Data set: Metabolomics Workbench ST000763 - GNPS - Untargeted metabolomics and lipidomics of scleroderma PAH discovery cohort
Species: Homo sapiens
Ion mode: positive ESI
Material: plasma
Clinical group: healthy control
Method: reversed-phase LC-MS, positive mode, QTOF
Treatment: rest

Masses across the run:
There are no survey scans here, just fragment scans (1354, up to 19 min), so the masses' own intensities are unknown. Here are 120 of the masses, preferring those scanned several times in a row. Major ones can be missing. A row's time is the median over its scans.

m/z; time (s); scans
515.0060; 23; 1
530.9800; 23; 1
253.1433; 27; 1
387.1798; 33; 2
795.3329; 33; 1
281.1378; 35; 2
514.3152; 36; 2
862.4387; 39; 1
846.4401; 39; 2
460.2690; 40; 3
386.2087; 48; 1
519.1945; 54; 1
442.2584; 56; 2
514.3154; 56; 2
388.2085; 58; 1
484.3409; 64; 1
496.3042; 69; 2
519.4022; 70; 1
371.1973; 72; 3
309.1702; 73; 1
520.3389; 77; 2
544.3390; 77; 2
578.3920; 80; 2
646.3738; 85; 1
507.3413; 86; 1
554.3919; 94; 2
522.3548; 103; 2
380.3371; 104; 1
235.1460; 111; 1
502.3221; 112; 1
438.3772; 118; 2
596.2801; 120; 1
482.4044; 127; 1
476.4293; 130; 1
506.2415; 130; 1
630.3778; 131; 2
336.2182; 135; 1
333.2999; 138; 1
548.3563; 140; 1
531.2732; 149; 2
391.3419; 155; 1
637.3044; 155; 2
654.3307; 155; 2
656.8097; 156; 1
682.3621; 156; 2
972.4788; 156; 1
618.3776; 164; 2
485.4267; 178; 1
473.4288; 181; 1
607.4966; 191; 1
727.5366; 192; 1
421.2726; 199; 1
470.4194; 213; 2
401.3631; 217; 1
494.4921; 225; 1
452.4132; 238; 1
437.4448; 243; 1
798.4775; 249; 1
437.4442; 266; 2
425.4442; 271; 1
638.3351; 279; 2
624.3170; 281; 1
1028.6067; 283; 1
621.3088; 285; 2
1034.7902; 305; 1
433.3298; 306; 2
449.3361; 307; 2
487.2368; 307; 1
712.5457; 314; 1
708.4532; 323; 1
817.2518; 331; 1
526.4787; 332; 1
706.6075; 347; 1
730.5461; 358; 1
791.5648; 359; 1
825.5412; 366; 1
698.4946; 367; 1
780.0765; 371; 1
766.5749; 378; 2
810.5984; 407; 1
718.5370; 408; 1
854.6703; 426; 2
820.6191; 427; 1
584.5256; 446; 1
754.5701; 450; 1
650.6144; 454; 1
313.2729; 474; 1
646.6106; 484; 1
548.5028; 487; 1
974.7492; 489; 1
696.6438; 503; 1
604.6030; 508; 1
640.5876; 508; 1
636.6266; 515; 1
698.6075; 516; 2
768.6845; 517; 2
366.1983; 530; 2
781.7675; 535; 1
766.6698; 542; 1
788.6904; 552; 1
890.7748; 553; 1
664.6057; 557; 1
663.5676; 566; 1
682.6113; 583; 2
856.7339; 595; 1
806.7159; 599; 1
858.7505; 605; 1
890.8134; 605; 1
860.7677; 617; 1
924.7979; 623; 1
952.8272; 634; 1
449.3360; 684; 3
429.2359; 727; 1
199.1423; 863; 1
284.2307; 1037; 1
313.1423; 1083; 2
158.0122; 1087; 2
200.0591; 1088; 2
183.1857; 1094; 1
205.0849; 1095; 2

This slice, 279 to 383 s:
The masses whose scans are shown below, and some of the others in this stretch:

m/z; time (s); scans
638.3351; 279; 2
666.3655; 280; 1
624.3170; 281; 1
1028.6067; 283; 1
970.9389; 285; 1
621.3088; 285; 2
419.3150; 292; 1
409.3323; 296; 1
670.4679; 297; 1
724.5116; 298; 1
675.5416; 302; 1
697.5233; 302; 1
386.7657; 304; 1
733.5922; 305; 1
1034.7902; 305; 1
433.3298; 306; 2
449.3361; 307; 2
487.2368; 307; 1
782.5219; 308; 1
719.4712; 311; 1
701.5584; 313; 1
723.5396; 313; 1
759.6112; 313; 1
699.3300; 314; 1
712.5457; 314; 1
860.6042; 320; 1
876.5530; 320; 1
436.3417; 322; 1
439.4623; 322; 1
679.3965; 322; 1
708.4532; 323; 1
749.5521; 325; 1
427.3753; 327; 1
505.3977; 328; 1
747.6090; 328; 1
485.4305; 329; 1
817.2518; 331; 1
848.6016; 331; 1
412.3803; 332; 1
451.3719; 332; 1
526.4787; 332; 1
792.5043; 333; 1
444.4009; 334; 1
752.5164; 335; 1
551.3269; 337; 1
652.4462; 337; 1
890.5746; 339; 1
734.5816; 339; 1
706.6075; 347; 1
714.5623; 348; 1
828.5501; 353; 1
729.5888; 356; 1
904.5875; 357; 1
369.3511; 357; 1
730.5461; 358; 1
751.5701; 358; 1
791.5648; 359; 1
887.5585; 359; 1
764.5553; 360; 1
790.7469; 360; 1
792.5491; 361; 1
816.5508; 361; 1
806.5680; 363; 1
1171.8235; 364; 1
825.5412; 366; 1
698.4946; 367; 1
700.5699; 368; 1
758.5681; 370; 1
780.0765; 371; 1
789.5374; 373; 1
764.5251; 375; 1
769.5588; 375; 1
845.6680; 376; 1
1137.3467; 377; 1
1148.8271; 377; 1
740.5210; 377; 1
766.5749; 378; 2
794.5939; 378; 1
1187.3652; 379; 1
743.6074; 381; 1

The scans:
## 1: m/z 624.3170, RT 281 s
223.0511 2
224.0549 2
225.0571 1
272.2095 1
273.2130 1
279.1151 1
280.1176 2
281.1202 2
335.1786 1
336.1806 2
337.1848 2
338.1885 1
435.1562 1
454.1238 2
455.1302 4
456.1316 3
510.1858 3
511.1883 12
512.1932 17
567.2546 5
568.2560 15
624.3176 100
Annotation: Neutral losses: C4H8 to 568.2560. Candidate ion formulas, none certain: C32H50NO9S+, score 0.08. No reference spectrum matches.

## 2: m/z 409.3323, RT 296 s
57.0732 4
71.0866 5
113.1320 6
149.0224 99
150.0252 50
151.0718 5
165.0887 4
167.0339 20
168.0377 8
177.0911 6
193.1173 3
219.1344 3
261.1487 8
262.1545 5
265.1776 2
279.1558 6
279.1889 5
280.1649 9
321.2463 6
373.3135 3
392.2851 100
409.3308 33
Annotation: Ion formula probably C25H45O4+. This scan alone may not settle the call.

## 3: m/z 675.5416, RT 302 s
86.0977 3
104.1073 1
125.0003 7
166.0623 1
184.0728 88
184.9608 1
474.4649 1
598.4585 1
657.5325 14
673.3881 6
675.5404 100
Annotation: Level 3: SM 32:1;O2 | C37H75N2O6P | [M+H]+.
Peaks: m/z 125.0003 C2H6O4P+; m/z 184.0728 C5H15NO4P+; m/z 657.5325 C37H74N2O5P+ loss of H2O; m/z 675.5404 C37H76N2O6P+ precursor

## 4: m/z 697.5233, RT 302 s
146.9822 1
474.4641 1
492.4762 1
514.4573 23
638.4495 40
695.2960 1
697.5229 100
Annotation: Appears at about the same time as scan 3, and the two masses fit one molecule, C37H75N2O6P, as [M+H]+ there and [M+Na]+ here. Lipid SM 32:1;O2 (C37H75N2O6P, [M+Na]+); chains and positions are not fixed. Confidence 0.96.
Peaks: m/z 638.4495 C34H66NNaO6P+ loss of C3H9N; m/z 697.5229 C37H75N2NaO6P+ precursor

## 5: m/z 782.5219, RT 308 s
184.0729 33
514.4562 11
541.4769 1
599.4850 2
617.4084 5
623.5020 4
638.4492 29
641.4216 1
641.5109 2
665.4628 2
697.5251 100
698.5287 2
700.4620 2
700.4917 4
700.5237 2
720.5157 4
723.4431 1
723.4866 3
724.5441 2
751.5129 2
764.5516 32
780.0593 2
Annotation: Ion formula probably C41H78NNaO9P+. This ion alone may not settle the call.

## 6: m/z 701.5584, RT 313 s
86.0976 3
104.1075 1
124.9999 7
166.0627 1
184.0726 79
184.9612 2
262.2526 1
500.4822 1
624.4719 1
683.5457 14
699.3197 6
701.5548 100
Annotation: Fragments are those of a sphingomyelin. Mass fits SM 34:2;O2, C39H77N2O6P, as [M+H]+.
Peaks: m/z 124.9999 C2H6O4P+; m/z 184.0726 C5H15NO4P+; m/z 683.5457 C39H76N2O5P+ loss of H2O; m/z 701.5548 C39H78N2O6P+ precursor

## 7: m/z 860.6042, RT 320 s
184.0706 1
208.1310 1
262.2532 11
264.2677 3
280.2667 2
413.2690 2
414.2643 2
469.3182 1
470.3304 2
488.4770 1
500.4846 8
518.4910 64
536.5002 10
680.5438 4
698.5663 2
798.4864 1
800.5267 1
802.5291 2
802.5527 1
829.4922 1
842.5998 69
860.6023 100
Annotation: Tentative: Hex2Cer 18:2;O2/16:0 (C46H85NO13, [M+H]+). Class: dihexosylceramide.
Peaks: m/z 262.2532 C18H32N+; m/z 264.2677 C18H34N+; m/z 500.4846 C34H62NO+; m/z 518.4910 C34H64NO2+; m/z 842.5998 C46H84NO12+ loss of H2O; m/z 860.6023 C46H86NO13+ precursor

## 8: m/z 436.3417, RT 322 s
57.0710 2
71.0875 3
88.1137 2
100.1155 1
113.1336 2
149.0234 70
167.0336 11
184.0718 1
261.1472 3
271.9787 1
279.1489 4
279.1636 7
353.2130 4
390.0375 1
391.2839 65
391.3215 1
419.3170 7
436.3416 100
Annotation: C26H46NO4+; most likely C26H42O4 as [M+NH4]+. No structure assigned. Confidence 0.94. Class: Benzene and substituted derivatives.
Peaks: m/z 149.0234 C8H5O3+; m/z 167.0336 C8H7O4+; m/z 391.2839 C24H39O4+ loss of C2H7N; m/z 419.3170 C26H43O4+ loss of NH3; m/z 436.3416 C26H46NO4+ precursor

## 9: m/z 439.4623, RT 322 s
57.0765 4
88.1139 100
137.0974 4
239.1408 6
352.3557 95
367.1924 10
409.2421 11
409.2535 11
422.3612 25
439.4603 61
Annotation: Ion formula C28H59N2O+; adduct and structure open. This scan alone may not settle the call.

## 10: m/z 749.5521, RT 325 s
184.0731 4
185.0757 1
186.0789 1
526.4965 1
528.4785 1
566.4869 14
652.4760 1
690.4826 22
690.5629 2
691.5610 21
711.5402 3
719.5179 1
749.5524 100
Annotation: C41H79N2NaO6P+; most likely C41H79N2O6P as [M+Na]+. No structure assigned. Confidence 0.96. Class: Sphingolipids.
Peaks: m/z 690.4826 C38H70NNaO6P+ loss of C3H9N; m/z 749.5524 C41H79N2NaO6P+ precursor

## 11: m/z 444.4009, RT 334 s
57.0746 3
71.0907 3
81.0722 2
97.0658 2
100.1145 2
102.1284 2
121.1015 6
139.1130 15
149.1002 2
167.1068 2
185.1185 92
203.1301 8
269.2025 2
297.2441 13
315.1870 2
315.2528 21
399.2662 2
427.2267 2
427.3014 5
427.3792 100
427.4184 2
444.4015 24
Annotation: C26H54NO4+; most likely C26H50O4 as [M+NH4]+. No structure assigned. Confidence 1.00. Class: Fatty Acyls.
Peaks: m/z 121.1015 C9H13+; m/z 139.1130 C9H15O+; m/z 185.1185 C10H17O3+; m/z 315.2528 C18H35O4+; m/z 427.3792 C26H51O4+ loss of NH3; m/z 444.4015 C26H54NO4+ precursor

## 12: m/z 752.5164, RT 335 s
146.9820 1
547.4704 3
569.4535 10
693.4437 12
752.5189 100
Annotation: C40H76NNaO8P+; most likely C40H76NO8P as [M+Na]+. No structure assigned. Confidence 0.98. Class: Glycerophospholipids.
Peaks: m/z 146.9820 C2H5NaO4P+; m/z 693.4437 C37H67NaO8P+ loss of C3H9N; m/z 752.5189 C40H76NNaO8P+ precursor

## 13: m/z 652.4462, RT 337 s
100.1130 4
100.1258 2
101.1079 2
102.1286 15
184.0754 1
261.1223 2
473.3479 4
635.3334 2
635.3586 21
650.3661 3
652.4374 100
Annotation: Fragments with one fitting formula: 102.1286 C6H16N+, 101.1079 C5H13N2+, 100.1130 C6H14N+. No confident formula. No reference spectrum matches.

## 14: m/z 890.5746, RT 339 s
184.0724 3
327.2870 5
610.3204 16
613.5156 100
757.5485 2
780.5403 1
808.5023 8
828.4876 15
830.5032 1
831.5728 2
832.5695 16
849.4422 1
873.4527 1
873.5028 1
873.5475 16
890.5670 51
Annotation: [M+NH4]+ of PI 37:4, C46H81O13P (rule-based lipid annotation).
Peaks: m/z 808.5023 C40H75NO13P+ loss of C6H10; m/z 832.5695 C44H83NO11P+ loss of C2H2O2; m/z 873.5475 C46H82O13P+ loss of NH3; m/z 890.5670 C46H85NO13P+ precursor

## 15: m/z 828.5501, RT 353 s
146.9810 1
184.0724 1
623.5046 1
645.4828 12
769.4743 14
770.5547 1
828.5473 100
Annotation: C46H80NNaO8P+; most likely C46H80NO8P as [M+Na]+. No structure assigned. Confidence 0.92. Class: Glycerophospholipids.
Peaks: m/z 769.4743 C43H71NaO8P+ loss of C3H9N; m/z 828.5473 C46H80NNaO8P+ precursor

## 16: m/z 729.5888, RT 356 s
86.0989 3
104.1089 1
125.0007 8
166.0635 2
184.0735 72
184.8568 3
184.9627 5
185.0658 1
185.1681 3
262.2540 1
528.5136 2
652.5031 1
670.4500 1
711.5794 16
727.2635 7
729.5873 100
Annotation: [M+H]+ of SM 36:2;O2, C41H81N2O6P (rule-based lipid annotation).
Peaks: m/z 125.0007 C2H6O4P+; m/z 184.0735 C5H15NO4P+; m/z 711.5794 C41H80N2O5P+ loss of H2O; m/z 729.5873 C41H82N2O6P+ precursor

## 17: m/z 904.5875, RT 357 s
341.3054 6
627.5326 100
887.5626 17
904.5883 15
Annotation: C47H87NO13P+; most likely C47H83O13P as [M+NH4]+. No structure assigned. Confidence 0.99. Class: Glycerophospholipids.
Peaks: m/z 341.3054 C21H41O3+; m/z 627.5326 C41H71O4+; m/z 887.5626 C47H84O13P+ loss of NH3; m/z 904.5883 C47H87NO13P+ precursor

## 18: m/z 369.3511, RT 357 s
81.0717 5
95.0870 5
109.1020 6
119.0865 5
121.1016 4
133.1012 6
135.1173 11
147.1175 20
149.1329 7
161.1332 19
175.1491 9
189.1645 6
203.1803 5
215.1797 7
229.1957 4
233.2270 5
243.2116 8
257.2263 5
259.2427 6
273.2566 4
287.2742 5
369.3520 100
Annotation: Ion formula C27H45+; adduct and structure open. Confidence 1.00. Class: Steroids and steroid derivatives.
Peaks: m/z 109.1020 C8H13+; m/z 119.0865 C9H11+; m/z 121.1016 C9H13+; m/z 133.1012 C10H13+; m/z 135.1173 C10H15+; m/z 147.1175 C11H15+; m/z 149.1329 C11H17+; m/z 161.1332 C12H17+; m/z 175.1491 C13H19+; m/z 189.1645 C14H21+; m/z 203.1803 C15H23+; m/z 215.1797 C16H23+; m/z 229.1957 C17H25+; m/z 233.2270 C17H29+; m/z 243.2116 C18H27+; m/z 257.2263 C19H29+; m/z 259.2427 C19H31+; m/z 273.2566 C20H33+ loss of C7H12; m/z 287.2742 C21H35+ loss of C6H10; m/z 369.3520 C27H45+ precursor

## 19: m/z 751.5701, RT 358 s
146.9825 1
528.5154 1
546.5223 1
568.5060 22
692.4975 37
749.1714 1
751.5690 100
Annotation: Appears at about the same time as scan 16, and together they fit one molecule, C41H81N2O6P, as [M+H]+ there and [M+Na]+ here. Lipid SM 36:2;O2 (C41H81N2O6P, [M+Na]+); chains and positions are not fixed. Confidence 0.96.
Peaks: m/z 692.4975 C38H72NNaO6P+ loss of C3H9N; m/z 751.5690 C41H81N2NaO6P+ precursor

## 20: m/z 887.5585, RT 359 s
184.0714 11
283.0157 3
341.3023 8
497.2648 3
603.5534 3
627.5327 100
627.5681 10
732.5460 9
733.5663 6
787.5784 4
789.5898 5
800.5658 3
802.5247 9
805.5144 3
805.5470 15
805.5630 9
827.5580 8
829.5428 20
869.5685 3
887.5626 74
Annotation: Appears at about the same time as scan 17, and together they fit one molecule, C47H83O13P, as [M+NH4]+ there and [M+H]+ here. Tentatively the lipid PI 38:4 (C47H83O13P, [M+H]+). Confidence 0.54.
Peaks: m/z 627.5327 C41H71O4+; m/z 733.5663 C44H77O8+; m/z 789.5898 C47H81O9+ loss of H3PO4; m/z 887.5626 C47H84O13P+ precursor

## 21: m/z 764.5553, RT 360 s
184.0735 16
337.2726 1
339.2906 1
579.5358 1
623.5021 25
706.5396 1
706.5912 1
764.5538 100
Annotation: Level 3: PC O-36:6 | C44H78NO7P | [M+H]+.
Peaks: m/z 184.0735 C5H15NO4P+; m/z 337.2726 C21H37O3+; m/z 339.2906 C21H39O3+; m/z 764.5538 C44H79NO7P+ precursor

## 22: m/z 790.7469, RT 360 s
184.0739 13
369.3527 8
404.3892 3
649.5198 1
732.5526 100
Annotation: Ion formula probably C54H96NO2+. Some main peaks are unassigned, so the spectrum may be mixed.

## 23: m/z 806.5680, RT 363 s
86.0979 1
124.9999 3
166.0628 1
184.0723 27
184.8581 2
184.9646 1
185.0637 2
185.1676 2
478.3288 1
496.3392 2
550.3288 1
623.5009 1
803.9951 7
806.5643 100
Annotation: Fragments are those of a phosphatidylcholine. Mass fits PC 38:6, C46H80NO8P, as [M+H]+.
Peaks: m/z 124.9999 C2H6O4P+; m/z 184.0723 C5H15NO4P+; m/z 806.5643 C46H81NO8P+ precursor

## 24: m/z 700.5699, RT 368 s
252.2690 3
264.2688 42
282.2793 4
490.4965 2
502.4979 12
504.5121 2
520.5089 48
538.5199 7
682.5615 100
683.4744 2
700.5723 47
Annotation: hexosylceramide; HexCer 18:1;O2/16:0; C40H77NO8; [M+H]+.
Peaks: m/z 264.2688 C18H34N+; m/z 282.2793 C18H36NO+; m/z 502.4979 C34H64NO+; m/z 520.5089 C34H66NO2+; m/z 538.5199 C34H68NO3+; m/z 682.5615 C40H76NO7+ loss of H2O; m/z 700.5723 C40H78NO8+ precursor

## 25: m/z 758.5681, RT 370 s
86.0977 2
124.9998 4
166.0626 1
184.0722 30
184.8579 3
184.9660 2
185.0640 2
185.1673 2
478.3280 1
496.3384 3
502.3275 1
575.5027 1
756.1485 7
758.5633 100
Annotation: Level 3: PC 34:2 | C42H80NO8P | [M+H]+.
Peaks: m/z 86.0977 C5H12N+; m/z 124.9998 C2H6O4P+; m/z 184.0722 C5H15NO4P+; m/z 496.3384 C24H51NO7P+; m/z 758.5633 C42H81NO8P+ precursor

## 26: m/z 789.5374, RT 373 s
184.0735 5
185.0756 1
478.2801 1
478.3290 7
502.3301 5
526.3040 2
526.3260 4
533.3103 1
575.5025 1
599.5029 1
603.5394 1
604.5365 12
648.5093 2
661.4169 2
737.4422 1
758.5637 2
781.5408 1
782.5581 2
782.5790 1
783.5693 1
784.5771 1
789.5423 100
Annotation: Tentatively the lipid PS 35:3 (C41H74NO10P, [M+NH4]+). Confidence 0.59.
Peaks: m/z 184.0735 C5H15NO4P+; m/z 478.2801 C19H45NO10P+; m/z 478.3290 C24H49NO6P+; m/z 502.3301 C26H49NO6P+; m/z 661.4169 C33H62N2O9P+; m/z 789.5423 C41H78N2O10P+ precursor

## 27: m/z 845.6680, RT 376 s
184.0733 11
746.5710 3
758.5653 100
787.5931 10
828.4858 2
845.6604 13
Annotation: Ion formula probably C47H94N2O8P+.
Peaks: m/z 184.0733 C5H15NO4P+; m/z 758.5653 C42H81NO8P+ loss of C5H13N; m/z 787.5931 C43H84N2O8P+ loss of C4H10

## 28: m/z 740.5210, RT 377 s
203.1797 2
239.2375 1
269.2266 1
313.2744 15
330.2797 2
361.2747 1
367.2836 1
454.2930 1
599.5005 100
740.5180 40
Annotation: Fragments are those of a phosphatidylethanolamine. Mass fits PE 36:4, C41H74NO8P, as [M+H]+.
Peaks: m/z 313.2744 C19H37O3+; m/z 599.5005 C39H67O4+; m/z 740.5180 C41H75NO8P+ precursor

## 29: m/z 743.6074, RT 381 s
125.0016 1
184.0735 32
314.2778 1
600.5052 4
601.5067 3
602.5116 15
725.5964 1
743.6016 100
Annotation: sphingomyelin; SM 37:2;O2; C42H83N2O6P; [M+H]+.
Peaks: m/z 184.0735 C5H15NO4P+; m/z 601.5067 C34H70N2O4P+; m/z 743.6016 C42H84N2O6P+ precursor

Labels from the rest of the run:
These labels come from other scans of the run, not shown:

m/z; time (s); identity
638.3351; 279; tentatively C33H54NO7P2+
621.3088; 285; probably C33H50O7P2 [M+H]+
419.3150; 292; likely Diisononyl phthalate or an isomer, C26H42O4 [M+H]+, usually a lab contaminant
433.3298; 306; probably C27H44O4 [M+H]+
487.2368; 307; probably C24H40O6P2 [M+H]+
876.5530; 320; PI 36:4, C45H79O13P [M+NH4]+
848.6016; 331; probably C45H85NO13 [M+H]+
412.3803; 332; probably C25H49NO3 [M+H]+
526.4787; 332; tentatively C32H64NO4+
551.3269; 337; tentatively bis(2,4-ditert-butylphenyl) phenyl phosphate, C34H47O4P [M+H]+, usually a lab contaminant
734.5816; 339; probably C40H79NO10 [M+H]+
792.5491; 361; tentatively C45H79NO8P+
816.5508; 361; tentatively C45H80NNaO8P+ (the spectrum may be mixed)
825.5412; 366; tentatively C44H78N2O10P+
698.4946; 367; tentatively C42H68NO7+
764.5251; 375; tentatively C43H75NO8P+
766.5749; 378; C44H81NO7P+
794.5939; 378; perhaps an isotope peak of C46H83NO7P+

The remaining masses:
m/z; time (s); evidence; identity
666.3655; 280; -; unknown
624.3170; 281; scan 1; unknown
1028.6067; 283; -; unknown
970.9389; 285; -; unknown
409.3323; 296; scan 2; tentatively C25H45O4+
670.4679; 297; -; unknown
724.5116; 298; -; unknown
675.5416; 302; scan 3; SM 32:1;O2, C37H75N2O6P [M+H]+
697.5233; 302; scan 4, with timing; probably [M+Na]+ of the molecule that gives 675.5416 (SM 32:1;O2)
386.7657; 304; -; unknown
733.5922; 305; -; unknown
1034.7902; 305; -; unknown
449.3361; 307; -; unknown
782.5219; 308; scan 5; tentatively C41H78NNaO9P+
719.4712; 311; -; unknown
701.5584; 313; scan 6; SM 34:2;O2, C39H77N2O6P [M+H]+
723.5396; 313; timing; probably [M+Na]+ of the molecule that gives 701.5584 (SM 34:2;O2)
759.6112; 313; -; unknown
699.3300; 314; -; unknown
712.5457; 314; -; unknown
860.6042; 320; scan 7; tentatively Hex2Cer 18:2;O2/16:0 or an isomer, C46H85NO13 [M+H]+
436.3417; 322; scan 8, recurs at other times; probably C26H42O4 [M+NH4]+ (perhaps background, or a peak's tail)
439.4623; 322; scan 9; probably C28H59N2O+
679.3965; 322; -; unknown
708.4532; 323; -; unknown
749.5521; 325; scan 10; probably C41H79N2O6P [M+Na]+
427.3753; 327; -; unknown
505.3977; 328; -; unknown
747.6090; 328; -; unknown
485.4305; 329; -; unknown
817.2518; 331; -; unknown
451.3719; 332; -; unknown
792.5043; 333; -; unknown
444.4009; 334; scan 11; probably C26H50O4 [M+NH4]+
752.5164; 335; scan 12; probably C40H76NO8P [M+Na]+
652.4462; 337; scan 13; unknown
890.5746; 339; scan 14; PI 37:4, C46H81O13P [M+NH4]+
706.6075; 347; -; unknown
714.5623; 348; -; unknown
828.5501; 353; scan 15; probably C46H80NO8P [M+Na]+
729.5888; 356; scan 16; SM 36:2;O2, C41H81N2O6P [M+H]+
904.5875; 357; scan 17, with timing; probably [M+NH4]+ of the molecule that gives 887.5585 (tentatively PI 38:4)
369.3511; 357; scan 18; C27H45+
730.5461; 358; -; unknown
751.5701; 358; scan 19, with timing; probably [M+Na]+ of the molecule that gives 729.5888 (SM 36:2;O2)
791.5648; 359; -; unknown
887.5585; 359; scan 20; tentatively PI 38:4, C47H83O13P [M+H]+
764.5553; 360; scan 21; PC O-36:6, C44H78NO7P [M+H]+
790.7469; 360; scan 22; tentatively C54H96NO2+ (the spectrum may be mixed)
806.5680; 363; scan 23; PC 38:6, C46H80NO8P [M+H]+
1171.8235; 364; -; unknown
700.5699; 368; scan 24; HexCer 18:1;O2/16:0, C40H77NO8 [M+H]+
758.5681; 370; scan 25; PC 34:2, C42H80NO8P [M+H]+
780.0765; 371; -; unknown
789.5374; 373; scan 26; tentatively PS 35:3, C41H74NO10P [M+NH4]+
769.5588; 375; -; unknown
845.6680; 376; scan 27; tentatively C47H94N2O8P+
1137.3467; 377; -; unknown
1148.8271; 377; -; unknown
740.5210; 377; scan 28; PE 36:4, C41H74NO8P [M+H]+
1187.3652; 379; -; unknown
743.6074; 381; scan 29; SM 37:2;O2, C42H83N2O6P [M+H]+

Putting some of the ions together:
- At 302 s, 2 masses probably come from one molecule, SM 32:1;O2 (C37H75N2O6P): 675.5416 [M+H]+ and 697.5233 [M+Na]+.
- At 313 s, 2 masses probably come from one molecule, SM 34:2;O2 (C39H77N2O6P): 701.5584 [M+H]+ and 723.5396 [M+Na]+.
- At 356 s, 2 masses probably come from one molecule, SM 36:2;O2 (C41H81N2O6P): 729.5888 [M+H]+ and 751.5701 [M+Na]+.
- At 359 s, 2 masses probably come from one molecule, tentatively PI 38:4 (C47H83O13P): 887.5585 [M+H]+ and 904.5875 [M+NH4]+.